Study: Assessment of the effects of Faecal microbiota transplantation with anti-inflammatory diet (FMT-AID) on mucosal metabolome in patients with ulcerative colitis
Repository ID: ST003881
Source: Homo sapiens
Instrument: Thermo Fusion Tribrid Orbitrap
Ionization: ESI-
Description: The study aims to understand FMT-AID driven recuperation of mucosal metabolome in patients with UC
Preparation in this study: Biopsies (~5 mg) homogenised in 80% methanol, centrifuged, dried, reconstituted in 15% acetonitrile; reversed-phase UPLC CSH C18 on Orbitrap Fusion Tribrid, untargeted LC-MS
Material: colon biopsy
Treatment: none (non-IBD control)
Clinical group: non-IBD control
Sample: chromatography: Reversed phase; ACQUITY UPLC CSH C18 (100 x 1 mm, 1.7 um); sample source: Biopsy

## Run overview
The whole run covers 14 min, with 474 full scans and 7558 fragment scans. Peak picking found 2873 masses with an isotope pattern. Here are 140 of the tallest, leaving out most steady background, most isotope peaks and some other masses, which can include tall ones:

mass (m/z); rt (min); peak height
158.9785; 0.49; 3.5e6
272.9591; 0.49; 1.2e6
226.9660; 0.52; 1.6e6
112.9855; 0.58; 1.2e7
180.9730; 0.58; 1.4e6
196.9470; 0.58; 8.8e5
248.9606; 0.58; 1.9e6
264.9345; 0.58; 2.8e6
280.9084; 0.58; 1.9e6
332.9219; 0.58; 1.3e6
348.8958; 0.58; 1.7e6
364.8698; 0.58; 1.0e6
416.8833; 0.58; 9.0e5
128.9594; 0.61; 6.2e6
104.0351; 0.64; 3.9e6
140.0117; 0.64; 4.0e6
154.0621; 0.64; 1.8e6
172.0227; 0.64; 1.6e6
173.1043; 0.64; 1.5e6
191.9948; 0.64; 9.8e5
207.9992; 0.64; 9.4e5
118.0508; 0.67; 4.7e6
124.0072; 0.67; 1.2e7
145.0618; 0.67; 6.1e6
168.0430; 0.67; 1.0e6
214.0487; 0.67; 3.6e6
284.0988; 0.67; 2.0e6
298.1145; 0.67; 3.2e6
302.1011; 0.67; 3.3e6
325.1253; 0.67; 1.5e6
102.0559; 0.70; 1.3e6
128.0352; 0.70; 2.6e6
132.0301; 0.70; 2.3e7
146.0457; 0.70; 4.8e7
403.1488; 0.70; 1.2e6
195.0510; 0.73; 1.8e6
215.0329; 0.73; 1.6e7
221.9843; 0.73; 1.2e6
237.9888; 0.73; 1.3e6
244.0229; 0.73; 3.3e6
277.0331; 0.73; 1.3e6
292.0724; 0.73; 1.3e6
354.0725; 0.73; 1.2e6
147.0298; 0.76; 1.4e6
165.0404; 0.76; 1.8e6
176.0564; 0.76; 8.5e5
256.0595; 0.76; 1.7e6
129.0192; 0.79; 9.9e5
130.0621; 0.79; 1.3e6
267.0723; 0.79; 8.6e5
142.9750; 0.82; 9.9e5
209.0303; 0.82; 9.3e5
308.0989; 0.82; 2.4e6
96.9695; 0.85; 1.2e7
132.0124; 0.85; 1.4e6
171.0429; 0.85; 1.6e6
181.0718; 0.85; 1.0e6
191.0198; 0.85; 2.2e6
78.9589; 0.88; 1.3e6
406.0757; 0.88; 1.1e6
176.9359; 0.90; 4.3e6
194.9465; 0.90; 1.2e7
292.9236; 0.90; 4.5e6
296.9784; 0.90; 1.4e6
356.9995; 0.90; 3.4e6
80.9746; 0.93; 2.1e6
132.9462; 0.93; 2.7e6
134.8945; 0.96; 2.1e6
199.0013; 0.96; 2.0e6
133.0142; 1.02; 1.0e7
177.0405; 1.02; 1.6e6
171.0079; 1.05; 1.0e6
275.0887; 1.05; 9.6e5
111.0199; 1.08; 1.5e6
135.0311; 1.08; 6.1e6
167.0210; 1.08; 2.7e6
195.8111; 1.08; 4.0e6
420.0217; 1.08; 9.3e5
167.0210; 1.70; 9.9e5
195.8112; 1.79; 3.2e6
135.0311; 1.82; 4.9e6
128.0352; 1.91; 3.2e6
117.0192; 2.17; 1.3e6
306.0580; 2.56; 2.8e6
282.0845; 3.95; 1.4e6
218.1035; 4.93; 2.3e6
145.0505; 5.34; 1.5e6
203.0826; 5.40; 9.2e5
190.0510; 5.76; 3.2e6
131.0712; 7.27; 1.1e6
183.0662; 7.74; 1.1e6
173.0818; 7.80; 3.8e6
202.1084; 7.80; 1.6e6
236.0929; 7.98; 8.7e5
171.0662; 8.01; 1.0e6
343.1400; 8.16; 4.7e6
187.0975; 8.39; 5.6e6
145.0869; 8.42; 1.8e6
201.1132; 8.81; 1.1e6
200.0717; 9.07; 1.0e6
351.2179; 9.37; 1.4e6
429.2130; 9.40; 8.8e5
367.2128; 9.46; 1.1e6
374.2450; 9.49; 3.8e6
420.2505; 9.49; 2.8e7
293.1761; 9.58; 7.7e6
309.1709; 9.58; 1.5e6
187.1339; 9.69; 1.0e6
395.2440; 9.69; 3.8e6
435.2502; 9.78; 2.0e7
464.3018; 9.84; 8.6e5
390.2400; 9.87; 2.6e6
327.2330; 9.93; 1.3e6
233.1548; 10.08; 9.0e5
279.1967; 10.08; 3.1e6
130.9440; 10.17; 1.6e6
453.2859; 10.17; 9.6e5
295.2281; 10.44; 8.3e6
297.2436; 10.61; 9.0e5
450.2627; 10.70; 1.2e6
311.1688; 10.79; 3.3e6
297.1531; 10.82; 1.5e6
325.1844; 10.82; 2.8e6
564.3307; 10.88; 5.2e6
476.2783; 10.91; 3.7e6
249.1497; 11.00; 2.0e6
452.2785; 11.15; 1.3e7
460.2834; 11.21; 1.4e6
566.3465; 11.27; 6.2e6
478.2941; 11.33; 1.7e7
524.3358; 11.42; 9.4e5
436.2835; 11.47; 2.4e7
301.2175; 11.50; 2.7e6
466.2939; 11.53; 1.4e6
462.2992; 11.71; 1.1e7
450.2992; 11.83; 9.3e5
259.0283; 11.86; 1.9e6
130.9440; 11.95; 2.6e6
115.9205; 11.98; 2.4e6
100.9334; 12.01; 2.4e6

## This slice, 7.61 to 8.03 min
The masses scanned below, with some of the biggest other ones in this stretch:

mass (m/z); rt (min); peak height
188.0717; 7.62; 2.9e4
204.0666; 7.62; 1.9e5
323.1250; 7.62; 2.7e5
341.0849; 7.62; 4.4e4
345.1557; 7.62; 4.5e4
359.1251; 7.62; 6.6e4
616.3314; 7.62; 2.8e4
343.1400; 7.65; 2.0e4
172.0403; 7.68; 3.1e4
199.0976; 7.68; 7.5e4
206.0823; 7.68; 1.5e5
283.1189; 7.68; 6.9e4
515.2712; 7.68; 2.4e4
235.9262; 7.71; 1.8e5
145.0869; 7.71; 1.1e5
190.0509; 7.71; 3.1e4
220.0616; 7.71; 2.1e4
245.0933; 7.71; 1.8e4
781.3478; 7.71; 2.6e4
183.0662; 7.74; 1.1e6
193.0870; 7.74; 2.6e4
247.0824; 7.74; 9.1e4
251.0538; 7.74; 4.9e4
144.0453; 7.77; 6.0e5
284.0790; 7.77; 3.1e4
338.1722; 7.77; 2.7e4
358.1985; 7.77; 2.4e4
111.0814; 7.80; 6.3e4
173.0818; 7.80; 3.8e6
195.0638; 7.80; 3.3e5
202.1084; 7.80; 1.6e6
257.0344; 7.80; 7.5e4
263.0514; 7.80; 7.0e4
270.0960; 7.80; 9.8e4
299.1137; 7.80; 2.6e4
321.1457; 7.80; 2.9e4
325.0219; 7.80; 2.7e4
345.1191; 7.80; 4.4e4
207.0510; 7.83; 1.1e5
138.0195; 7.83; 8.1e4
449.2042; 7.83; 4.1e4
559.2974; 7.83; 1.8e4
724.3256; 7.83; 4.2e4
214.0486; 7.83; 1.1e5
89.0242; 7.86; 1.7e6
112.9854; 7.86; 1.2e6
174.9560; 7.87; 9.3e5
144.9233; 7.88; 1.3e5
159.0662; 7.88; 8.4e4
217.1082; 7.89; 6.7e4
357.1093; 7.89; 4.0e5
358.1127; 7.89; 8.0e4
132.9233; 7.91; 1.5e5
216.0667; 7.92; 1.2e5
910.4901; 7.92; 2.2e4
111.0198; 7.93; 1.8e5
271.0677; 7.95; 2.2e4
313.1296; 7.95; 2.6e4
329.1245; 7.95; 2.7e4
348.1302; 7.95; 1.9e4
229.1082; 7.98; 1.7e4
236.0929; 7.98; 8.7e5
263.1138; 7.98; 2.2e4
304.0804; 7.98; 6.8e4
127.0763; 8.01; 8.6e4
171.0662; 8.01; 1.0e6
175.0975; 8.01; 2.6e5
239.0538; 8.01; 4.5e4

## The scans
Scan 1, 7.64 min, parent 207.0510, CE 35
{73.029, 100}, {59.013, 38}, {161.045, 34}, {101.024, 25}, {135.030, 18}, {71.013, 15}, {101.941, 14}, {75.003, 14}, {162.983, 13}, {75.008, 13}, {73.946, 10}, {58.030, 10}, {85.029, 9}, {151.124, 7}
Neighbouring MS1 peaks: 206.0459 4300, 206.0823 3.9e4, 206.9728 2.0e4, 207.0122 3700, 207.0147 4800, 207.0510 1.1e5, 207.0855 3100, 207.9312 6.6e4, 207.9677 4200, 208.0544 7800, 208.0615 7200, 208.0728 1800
Composition C7H11O7-; not identified further.
Peaks:
- 59.013 = C2H3O2-
- 71.013 = C3H3O2-
- 73.029 = C3H5O2-
- 75.008 = C2H3O3-
- 85.029 = C4H5O2-
- 101.024 = C4H5O3-
- 135.030 = C4H7O5-
- 161.045 = C6H9O5-

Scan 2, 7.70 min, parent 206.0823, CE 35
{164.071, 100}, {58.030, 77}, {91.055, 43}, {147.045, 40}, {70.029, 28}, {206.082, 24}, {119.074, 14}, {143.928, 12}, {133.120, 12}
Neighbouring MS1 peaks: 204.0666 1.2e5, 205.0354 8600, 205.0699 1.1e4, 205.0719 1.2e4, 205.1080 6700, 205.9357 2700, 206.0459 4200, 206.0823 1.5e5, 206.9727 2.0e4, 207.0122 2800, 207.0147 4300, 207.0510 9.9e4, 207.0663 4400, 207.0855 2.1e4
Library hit: N-acetylphenylalanine; C11H13NO3; [M-H]-; CC(=O)NC(Cc1ccccc1)C(=O)O. Compound class: Carboxylic acids and derivatives.
Peaks:
- 58.030 = C2H4NO-
- 70.029 = C3H4NO-
- 91.055 = C7H7- (piece *Cc1ccccc1)
- 147.045 = C9H7O2- (piece *C(Cc1ccccc1)C(=O)O)
- 164.071 = C9H10NO2-
- 206.082 = C11H12NO3- precursor

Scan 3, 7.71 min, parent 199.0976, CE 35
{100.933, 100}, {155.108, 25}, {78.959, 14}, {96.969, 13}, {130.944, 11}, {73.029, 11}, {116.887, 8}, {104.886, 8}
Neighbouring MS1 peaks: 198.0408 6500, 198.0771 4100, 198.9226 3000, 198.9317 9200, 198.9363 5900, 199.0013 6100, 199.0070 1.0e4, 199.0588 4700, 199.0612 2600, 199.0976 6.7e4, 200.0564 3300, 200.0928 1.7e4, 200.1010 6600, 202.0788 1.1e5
Likely formula C10H16O4 ([M-H]-, ion C10H15O4-). Much of the strong signal is not assigned to this ion.

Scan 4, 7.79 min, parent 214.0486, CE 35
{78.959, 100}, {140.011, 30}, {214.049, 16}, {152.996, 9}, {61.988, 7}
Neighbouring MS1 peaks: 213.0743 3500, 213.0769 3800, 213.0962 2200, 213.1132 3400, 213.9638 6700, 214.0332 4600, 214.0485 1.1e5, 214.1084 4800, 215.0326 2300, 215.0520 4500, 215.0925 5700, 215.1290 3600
Composition C5H13NO6P-; not identified further. Likely class: Glycerophospholipids.
Peaks:
- 78.959 = O3P-
- 140.011 = C2H7NO4P-
- 152.996 = C3H6O5P-
- 214.049 = C5H13NO6P- precursor

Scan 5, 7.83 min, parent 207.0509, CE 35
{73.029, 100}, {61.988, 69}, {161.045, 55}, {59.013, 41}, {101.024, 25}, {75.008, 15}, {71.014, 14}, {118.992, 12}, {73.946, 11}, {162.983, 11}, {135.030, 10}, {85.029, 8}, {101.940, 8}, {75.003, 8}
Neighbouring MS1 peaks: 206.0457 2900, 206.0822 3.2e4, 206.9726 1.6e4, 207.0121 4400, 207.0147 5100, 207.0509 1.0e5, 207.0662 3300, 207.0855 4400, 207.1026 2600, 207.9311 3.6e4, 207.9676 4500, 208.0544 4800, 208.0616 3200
Composition C7H11O7-; not identified further. Likely class: Organooxygen compounds.
Peaks:
- 59.013 = C2H3O2-
- 71.014 = C3H3O2-
- 73.029 = C3H5O2-
- 75.008 = C2H3O3-
- 85.029 = C4H5O2-
- 101.024 = C4H5O3-
- 135.030 = C4H7O5-
- 161.045 = C6H9O5-

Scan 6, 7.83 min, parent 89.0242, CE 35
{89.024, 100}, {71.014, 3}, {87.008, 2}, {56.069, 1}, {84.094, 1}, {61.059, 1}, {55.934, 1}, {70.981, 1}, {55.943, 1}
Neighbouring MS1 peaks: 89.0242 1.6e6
Best ion formula, uncertain: C3H5O3-.

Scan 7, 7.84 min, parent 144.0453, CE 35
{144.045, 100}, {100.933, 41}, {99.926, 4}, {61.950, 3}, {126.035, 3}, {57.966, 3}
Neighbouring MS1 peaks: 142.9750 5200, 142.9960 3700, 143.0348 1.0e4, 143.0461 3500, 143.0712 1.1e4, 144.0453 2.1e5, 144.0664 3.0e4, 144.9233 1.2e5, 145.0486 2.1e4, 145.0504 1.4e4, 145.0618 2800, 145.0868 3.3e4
Composition C9H6NO-; not identified further. A better scan would help confirm this.

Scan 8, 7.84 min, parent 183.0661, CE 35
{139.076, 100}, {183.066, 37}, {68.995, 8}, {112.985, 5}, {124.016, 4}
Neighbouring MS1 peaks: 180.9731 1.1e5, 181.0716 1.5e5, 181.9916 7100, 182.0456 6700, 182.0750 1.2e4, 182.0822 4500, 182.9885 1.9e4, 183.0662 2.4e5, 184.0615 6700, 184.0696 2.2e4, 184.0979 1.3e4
Likely formula C9H12O4 ([M-H]-, ion C9H11O4-).
Structure candidates for C9H12O4 [M-H]-, most likely first:
- 0.21 bicyclo[2.2.1]heptane-2,3-dicarboxylic acid, O=C(O)C1C2CCC(C2)C1C(=O)O
- 0.03 1-methylcyclohex-4-ene-1,2-dicarboxylic acid, CC1(C(=O)O)CC=CCC1C(=O)O
- 0.76 none of these
Peaks:
- 139.076 = C8H11O2-
- 183.066 = C9H11O4- precursor

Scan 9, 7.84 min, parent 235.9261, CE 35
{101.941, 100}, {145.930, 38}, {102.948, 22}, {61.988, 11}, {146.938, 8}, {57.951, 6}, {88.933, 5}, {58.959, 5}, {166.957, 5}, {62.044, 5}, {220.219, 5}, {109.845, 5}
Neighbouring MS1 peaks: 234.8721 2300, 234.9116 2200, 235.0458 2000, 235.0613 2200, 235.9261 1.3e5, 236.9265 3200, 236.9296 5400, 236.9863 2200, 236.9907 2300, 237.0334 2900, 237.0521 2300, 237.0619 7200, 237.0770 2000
Reads as inorganic or metal-containing ion.

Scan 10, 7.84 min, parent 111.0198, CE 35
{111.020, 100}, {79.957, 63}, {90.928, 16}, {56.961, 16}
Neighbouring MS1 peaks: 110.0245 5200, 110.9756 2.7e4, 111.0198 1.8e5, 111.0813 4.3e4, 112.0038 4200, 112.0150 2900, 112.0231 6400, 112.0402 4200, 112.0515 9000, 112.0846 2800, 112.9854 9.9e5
Best ion formula, uncertain: C4H3N2O2-. A better scan would help confirm this.

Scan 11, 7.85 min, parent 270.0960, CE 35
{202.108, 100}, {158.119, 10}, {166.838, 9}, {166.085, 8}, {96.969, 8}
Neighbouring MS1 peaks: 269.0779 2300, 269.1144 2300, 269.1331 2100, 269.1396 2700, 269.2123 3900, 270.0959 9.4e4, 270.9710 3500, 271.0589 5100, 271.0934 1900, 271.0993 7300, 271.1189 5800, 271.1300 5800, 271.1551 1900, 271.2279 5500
Likely formula C9H17NO4 ([M-H+HCOONa]-, ion C10H17NNaO6-). Likely class: Carboxylic acids and derivatives. This ion alone may not settle the call.
Peaks:
- 158.119 = C8H16NO2-
- 166.085 = C7H13NNaO2-
- 202.108 = C9H16NO4-

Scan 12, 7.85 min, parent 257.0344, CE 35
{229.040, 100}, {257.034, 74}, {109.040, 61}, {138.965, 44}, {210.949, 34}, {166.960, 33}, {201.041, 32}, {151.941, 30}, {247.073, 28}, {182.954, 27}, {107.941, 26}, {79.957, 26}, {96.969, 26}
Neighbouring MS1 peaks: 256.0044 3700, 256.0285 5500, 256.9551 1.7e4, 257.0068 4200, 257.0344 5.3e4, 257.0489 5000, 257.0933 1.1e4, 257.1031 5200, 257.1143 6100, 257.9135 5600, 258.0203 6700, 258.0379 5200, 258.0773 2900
Reads as inorganic or metal-containing ion. The spectrum may be mixed.

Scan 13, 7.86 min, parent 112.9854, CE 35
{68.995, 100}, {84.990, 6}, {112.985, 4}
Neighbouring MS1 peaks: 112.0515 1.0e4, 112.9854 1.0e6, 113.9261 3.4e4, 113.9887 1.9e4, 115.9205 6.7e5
Likely Trifluoroacetic acid, O=C(O)C(F)(F)F (C2HF3O2, [M-H]-). Likely class: Carboxylic acids and derivatives.
Structure candidates for C2HF3O2 [M-H]-, most likely first:
- 0.81 Trifluoroacetic acid, O=C(O)C(F)(F)F
- 0.19 none of these
Peaks:
- 68.995 = CF3-
- 84.990 = CF3O-
- 112.985 = C2F3O2- precursor

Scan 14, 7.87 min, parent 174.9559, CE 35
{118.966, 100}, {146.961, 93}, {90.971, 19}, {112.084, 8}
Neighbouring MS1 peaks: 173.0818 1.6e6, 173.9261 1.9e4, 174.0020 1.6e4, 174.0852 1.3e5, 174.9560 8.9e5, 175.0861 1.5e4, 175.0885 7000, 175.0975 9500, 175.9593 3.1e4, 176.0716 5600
Probably not a sample metabolite as such: calcium adduct ion, CaC3H3O6-.

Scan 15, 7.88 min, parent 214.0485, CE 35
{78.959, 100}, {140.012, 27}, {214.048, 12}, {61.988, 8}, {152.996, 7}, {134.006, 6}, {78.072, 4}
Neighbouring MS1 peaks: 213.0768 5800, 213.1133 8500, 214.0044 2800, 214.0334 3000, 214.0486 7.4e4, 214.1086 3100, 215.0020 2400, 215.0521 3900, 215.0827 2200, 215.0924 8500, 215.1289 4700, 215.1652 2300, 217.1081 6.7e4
Composition C5H13NO6P-; not identified further. Likely class: Glycerophospholipids.
Peaks:
- 78.959 = O3P-
- 140.012 = C2H7NO4P-
- 152.996 = C3H6O5P-
- 214.048 = C5H13NO6P- precursor

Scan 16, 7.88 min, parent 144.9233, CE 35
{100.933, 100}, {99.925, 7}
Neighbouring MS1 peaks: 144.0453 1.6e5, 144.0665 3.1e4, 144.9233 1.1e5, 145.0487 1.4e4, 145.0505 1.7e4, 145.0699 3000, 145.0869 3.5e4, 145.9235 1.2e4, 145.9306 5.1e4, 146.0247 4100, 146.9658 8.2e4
Reads as inorganic or metal-containing ion.

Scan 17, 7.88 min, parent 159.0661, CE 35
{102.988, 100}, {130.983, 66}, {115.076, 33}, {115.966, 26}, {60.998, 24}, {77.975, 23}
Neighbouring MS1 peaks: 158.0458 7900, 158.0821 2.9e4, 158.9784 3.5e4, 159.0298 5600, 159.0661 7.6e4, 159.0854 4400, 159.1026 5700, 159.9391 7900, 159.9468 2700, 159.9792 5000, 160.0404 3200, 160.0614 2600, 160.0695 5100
Best ion formula, uncertain: C7H11O4-. Much of the strong signal is not assigned to this ion.

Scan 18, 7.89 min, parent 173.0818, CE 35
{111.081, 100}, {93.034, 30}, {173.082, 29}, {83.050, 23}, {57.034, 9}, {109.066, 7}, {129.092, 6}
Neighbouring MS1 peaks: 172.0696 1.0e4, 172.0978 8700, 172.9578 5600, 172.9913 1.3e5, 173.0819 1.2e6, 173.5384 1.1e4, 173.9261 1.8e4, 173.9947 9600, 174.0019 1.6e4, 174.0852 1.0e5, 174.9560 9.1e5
C8H14O4, seen as [M-H]-. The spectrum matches Suberic acid, O=C(O)CCCCCCC(=O)O (MSI level 2). Belongs to Fatty Acyls.
Peaks:
- 57.034 = C3H5O-
- 83.050 = C5H7O-
- 109.066 = C7H9O-
- 111.081 = C7H11O-
- 129.092 = C7H13O2-
- 173.082 = C8H13O4- precursor

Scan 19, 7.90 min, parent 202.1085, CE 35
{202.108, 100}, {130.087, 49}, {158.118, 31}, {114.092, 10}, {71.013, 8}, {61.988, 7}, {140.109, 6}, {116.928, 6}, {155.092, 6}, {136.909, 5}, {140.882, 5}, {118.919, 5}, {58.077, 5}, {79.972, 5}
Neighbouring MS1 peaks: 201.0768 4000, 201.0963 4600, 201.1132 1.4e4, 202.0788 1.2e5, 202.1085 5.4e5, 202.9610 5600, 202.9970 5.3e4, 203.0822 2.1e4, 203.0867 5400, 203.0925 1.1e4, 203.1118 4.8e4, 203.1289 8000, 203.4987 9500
Elutes with scan 11, and together they fit one molecule, C9H17NO4, as [M-H+HCOONa]- there and [M-H]- here. That would make the ion C9H16NO4-.
Peaks:
- 71.013 = C3H3O2-
- 114.092 = C6H12NO-
- 130.087 = C6H12NO2-
- 140.109 = C8H14NO-
- 158.118 = C8H16NO2-
- 202.108 = C9H16NO4- precursor

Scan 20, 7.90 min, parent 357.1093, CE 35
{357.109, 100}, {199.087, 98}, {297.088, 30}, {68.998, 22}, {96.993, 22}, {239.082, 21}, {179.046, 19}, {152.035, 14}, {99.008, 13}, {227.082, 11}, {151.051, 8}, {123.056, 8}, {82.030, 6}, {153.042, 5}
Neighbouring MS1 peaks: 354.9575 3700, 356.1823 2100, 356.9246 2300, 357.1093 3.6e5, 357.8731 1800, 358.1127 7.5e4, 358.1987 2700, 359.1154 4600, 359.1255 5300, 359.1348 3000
Best ion formula, uncertain: C18H17N2O6-.
Peaks:
- 68.998 = C3HO2-
- 82.030 = C4H4NO-
- 96.993 = C4HO3-
- 99.008 = C4H3O3-
- 123.056 = C6H7N2O-
- 151.051 = C7H7N2O2-
- 152.035 = C7H6NO3-
- 179.046 = C8H7N2O3-
- 199.087 = C12H11N2O-
- 227.082 = C13H11N2O2-
- 239.082 = C14H11N2O2-
- 297.088 = C16H13N2O4-
- 357.109 = C18H17N2O6- precursor

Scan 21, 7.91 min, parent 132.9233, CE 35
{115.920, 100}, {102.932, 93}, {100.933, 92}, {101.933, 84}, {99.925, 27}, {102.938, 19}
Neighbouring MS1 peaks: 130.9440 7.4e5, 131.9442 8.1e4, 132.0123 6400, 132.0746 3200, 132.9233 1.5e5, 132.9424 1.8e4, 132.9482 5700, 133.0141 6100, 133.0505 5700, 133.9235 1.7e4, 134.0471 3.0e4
Reads as inorganic or metal-containing ion.

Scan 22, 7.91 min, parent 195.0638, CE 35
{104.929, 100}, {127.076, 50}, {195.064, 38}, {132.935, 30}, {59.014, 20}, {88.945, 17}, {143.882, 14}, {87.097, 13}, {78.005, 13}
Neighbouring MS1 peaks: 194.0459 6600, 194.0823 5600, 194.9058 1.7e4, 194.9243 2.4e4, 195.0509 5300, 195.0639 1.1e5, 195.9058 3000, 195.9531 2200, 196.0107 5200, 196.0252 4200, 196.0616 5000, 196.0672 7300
Elutes with scan 18, and together they fit one molecule, C8H14O4, as [M-H]- there and [M+Na-2H]- here. That would make the ion C8H12NaO4-.

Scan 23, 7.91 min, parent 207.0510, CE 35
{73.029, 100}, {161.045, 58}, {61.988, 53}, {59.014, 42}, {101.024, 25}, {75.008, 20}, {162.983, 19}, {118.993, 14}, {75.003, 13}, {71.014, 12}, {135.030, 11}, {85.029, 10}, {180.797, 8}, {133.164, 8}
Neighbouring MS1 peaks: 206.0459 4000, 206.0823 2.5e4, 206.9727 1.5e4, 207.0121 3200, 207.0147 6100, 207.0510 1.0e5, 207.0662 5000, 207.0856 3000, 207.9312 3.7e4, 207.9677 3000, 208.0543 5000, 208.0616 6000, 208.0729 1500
Composition C7H11O7-; not identified further. Likely class: Organooxygen compounds.
Peaks:
- 59.014 = C2H3O2-
- 71.014 = C3H3O2-
- 73.029 = C3H5O2-
- 75.008 = C2H3O3-
- 85.029 = C4H5O2-
- 101.024 = C4H5O3-
- 135.030 = C4H7O5-
- 161.045 = C6H9O5-

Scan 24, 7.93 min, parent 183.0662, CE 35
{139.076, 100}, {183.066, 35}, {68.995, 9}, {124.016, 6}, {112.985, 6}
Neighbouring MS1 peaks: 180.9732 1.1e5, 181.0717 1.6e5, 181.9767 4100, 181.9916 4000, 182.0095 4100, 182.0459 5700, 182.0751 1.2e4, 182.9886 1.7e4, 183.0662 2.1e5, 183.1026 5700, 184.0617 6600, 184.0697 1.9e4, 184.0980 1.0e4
Likely formula C9H12O4 ([M-H]-, ion C9H11O4-).
Structure candidates for C9H12O4 [M-H]-, most likely first:
- 0.21 bicyclo[2.2.1]heptane-2,3-dicarboxylic acid, O=C(O)C1C2CCC(C2)C1C(=O)O
- 0.03 1-methylcyclohex-4-ene-1,2-dicarboxylic acid, CC1(C(=O)O)CC=CCC1C(=O)O
- 0.76 none of these
Peaks:
- 139.076 = C8H11O2-
- 183.066 = C9H11O4- precursor

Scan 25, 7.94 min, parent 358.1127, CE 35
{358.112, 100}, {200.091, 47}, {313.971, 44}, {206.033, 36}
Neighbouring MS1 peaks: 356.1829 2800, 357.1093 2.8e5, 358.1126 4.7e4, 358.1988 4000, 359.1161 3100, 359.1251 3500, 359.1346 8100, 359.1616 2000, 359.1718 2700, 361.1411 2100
Best ion formula, uncertain: C18H17N2O6-. The selected precursor is its M+1 isotope peak.

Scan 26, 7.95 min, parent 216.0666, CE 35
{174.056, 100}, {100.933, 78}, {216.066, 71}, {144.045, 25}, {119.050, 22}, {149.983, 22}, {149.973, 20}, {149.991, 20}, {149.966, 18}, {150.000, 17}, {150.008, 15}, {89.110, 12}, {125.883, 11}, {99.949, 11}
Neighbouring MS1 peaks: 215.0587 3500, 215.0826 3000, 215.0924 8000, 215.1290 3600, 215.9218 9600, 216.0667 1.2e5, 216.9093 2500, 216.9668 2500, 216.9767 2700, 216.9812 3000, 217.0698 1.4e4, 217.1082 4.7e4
Best ion formula, uncertain: C12H10NO3-.

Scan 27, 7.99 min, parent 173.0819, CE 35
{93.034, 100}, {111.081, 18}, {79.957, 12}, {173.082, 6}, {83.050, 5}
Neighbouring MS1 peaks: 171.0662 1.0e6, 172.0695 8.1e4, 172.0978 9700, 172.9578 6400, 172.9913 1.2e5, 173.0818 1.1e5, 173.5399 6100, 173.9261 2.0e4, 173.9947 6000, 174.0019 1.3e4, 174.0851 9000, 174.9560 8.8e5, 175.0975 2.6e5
Composition C8H13O4-; not identified further.
Peaks:
- 83.050 = C5H7O-
- 93.034 = C6H5O-
- 111.081 = C7H11O-
- 173.082 = C8H13O4- precursor

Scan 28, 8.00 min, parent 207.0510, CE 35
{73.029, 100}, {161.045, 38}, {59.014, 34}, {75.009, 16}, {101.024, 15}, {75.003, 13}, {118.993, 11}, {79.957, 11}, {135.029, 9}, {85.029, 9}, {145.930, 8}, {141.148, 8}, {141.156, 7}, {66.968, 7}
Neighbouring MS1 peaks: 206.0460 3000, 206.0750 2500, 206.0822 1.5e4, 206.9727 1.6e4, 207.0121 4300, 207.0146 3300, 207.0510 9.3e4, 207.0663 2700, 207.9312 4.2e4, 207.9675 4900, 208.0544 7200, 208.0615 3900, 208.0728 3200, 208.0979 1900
Composition C7H11O7-; not identified further.
Peaks:
- 59.014 = C2H3O2-
- 73.029 = C3H5O2-
- 75.009 = C2H3O3-
- 85.029 = C4H5O2-
- 101.024 = C4H5O3-
- 135.029 = C4H7O5-
- 161.045 = C6H9O5-

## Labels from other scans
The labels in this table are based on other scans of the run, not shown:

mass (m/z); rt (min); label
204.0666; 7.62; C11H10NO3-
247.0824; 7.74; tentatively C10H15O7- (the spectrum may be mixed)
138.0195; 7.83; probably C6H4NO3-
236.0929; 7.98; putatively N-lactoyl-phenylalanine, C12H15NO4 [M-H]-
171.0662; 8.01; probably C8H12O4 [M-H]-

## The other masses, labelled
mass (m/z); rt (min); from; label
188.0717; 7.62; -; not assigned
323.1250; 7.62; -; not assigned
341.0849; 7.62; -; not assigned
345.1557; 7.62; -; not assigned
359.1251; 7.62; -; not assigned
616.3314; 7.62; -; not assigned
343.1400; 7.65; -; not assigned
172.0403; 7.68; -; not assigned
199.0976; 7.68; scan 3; probably C10H16O4 [M-H]- (the spectrum may be mixed)
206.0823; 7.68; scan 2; putatively N-acetylphenylalanine, C11H13NO3 [M-H]-
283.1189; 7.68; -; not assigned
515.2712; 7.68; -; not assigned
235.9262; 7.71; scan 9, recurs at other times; probably an inorganic or metal-containing ion (perhaps background, or a peak's tail)
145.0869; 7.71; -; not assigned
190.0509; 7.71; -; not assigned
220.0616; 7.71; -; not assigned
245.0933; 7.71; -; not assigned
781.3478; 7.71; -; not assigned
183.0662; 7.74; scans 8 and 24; probably C9H12O4 [M-H]-
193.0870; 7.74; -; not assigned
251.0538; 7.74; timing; probably [M-H+HCOONa]- of the molecule that gives 183.0662 (C9H12O4)
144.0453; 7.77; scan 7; probably C9H6NO-
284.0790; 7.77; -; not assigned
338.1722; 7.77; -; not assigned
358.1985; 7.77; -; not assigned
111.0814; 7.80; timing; probably an in-source fragment of the molecule that gives 173.0818 (putatively Suberic acid)
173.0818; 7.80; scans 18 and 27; putatively Suberic acid, C8H14O4 [M-H]-
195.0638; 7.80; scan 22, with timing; probably [M+Na-2H]- of the molecule that gives 173.0818 (putatively Suberic acid)
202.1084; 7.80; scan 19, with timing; probably [M-H]- of the molecule that gives 270.0960 (C9H17NO4)
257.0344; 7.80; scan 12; probably an inorganic or metal-containing ion
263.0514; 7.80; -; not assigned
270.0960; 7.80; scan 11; probably C9H17NO4 [M-H+HCOONa]-
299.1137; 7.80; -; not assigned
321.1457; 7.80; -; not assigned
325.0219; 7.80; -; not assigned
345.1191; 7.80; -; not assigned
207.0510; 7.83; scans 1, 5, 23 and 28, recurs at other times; C7H11O7- (perhaps background, or a peak's tail)
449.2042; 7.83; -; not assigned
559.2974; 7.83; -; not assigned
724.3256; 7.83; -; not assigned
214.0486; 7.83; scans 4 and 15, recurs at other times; C5H13NO6P- (perhaps background, or a peak's tail)
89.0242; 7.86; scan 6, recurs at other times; tentatively C3H5O3- (perhaps background, or a peak's tail)
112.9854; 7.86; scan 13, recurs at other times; likely Trifluoroacetic acid, C2HF3O2 [M-H]-, usually a lab contaminant (perhaps background, or a peak's tail)
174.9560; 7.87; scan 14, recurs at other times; probably a calcium adduct ion (perhaps background, or a peak's tail)
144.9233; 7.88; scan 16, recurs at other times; probably an inorganic or metal-containing ion (perhaps background, or a peak's tail)
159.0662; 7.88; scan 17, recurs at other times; tentatively C7H11O4- (the spectrum may be mixed) (perhaps background, or a peak's tail)
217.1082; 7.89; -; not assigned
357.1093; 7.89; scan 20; tentatively C18H17N2O6-
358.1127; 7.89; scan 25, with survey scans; probably an isotope peak of 357.1093
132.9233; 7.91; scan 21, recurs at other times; probably an inorganic or metal-containing ion (perhaps background, or a peak's tail)
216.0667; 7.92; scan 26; tentatively C12H10NO3-
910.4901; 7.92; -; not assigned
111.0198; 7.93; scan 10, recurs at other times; tentatively C4H3N2O2- (perhaps background, or a peak's tail)
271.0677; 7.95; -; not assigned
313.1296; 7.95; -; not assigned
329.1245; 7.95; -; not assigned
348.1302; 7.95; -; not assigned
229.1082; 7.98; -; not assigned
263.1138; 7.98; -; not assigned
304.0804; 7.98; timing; probably [M-H+HCOONa]- of the molecule that gives 236.0929 (putatively N-lactoyl-phenylalanine)
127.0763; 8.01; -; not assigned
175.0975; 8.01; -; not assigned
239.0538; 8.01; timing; probably [M-H+HCOONa]- of the molecule that gives 171.0662 (C8H12O4)

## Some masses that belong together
- At 7.74 min, 2 masses probably come from one molecule, C9H12O4: 183.0662 [M-H]- and 251.0538 [M-H+HCOONa]-.
- At 7.80 min, 3 masses probably come from one molecule, putatively Suberic acid (C8H14O4): 173.0818 [M-H]-, 195.0638 [M+Na-2H]- and 111.0814 fragment.
- At 7.80 min, 2 masses probably come from one molecule, C9H17NO4: 270.0960 [M-H+HCOONa]- and 202.1084 [M-H]-.
- At 7.98 min, 2 masses probably come from one molecule, putatively N-lactoyl-phenylalanine (C12H15NO4): 236.0929 [M-H]- and 304.0804 [M-H+HCOONa]-.
- At 8.01 min, 2 masses probably come from one molecule, C8H12O4: 171.0662 [M-H]- and 239.0538 [M-H+HCOONa]-.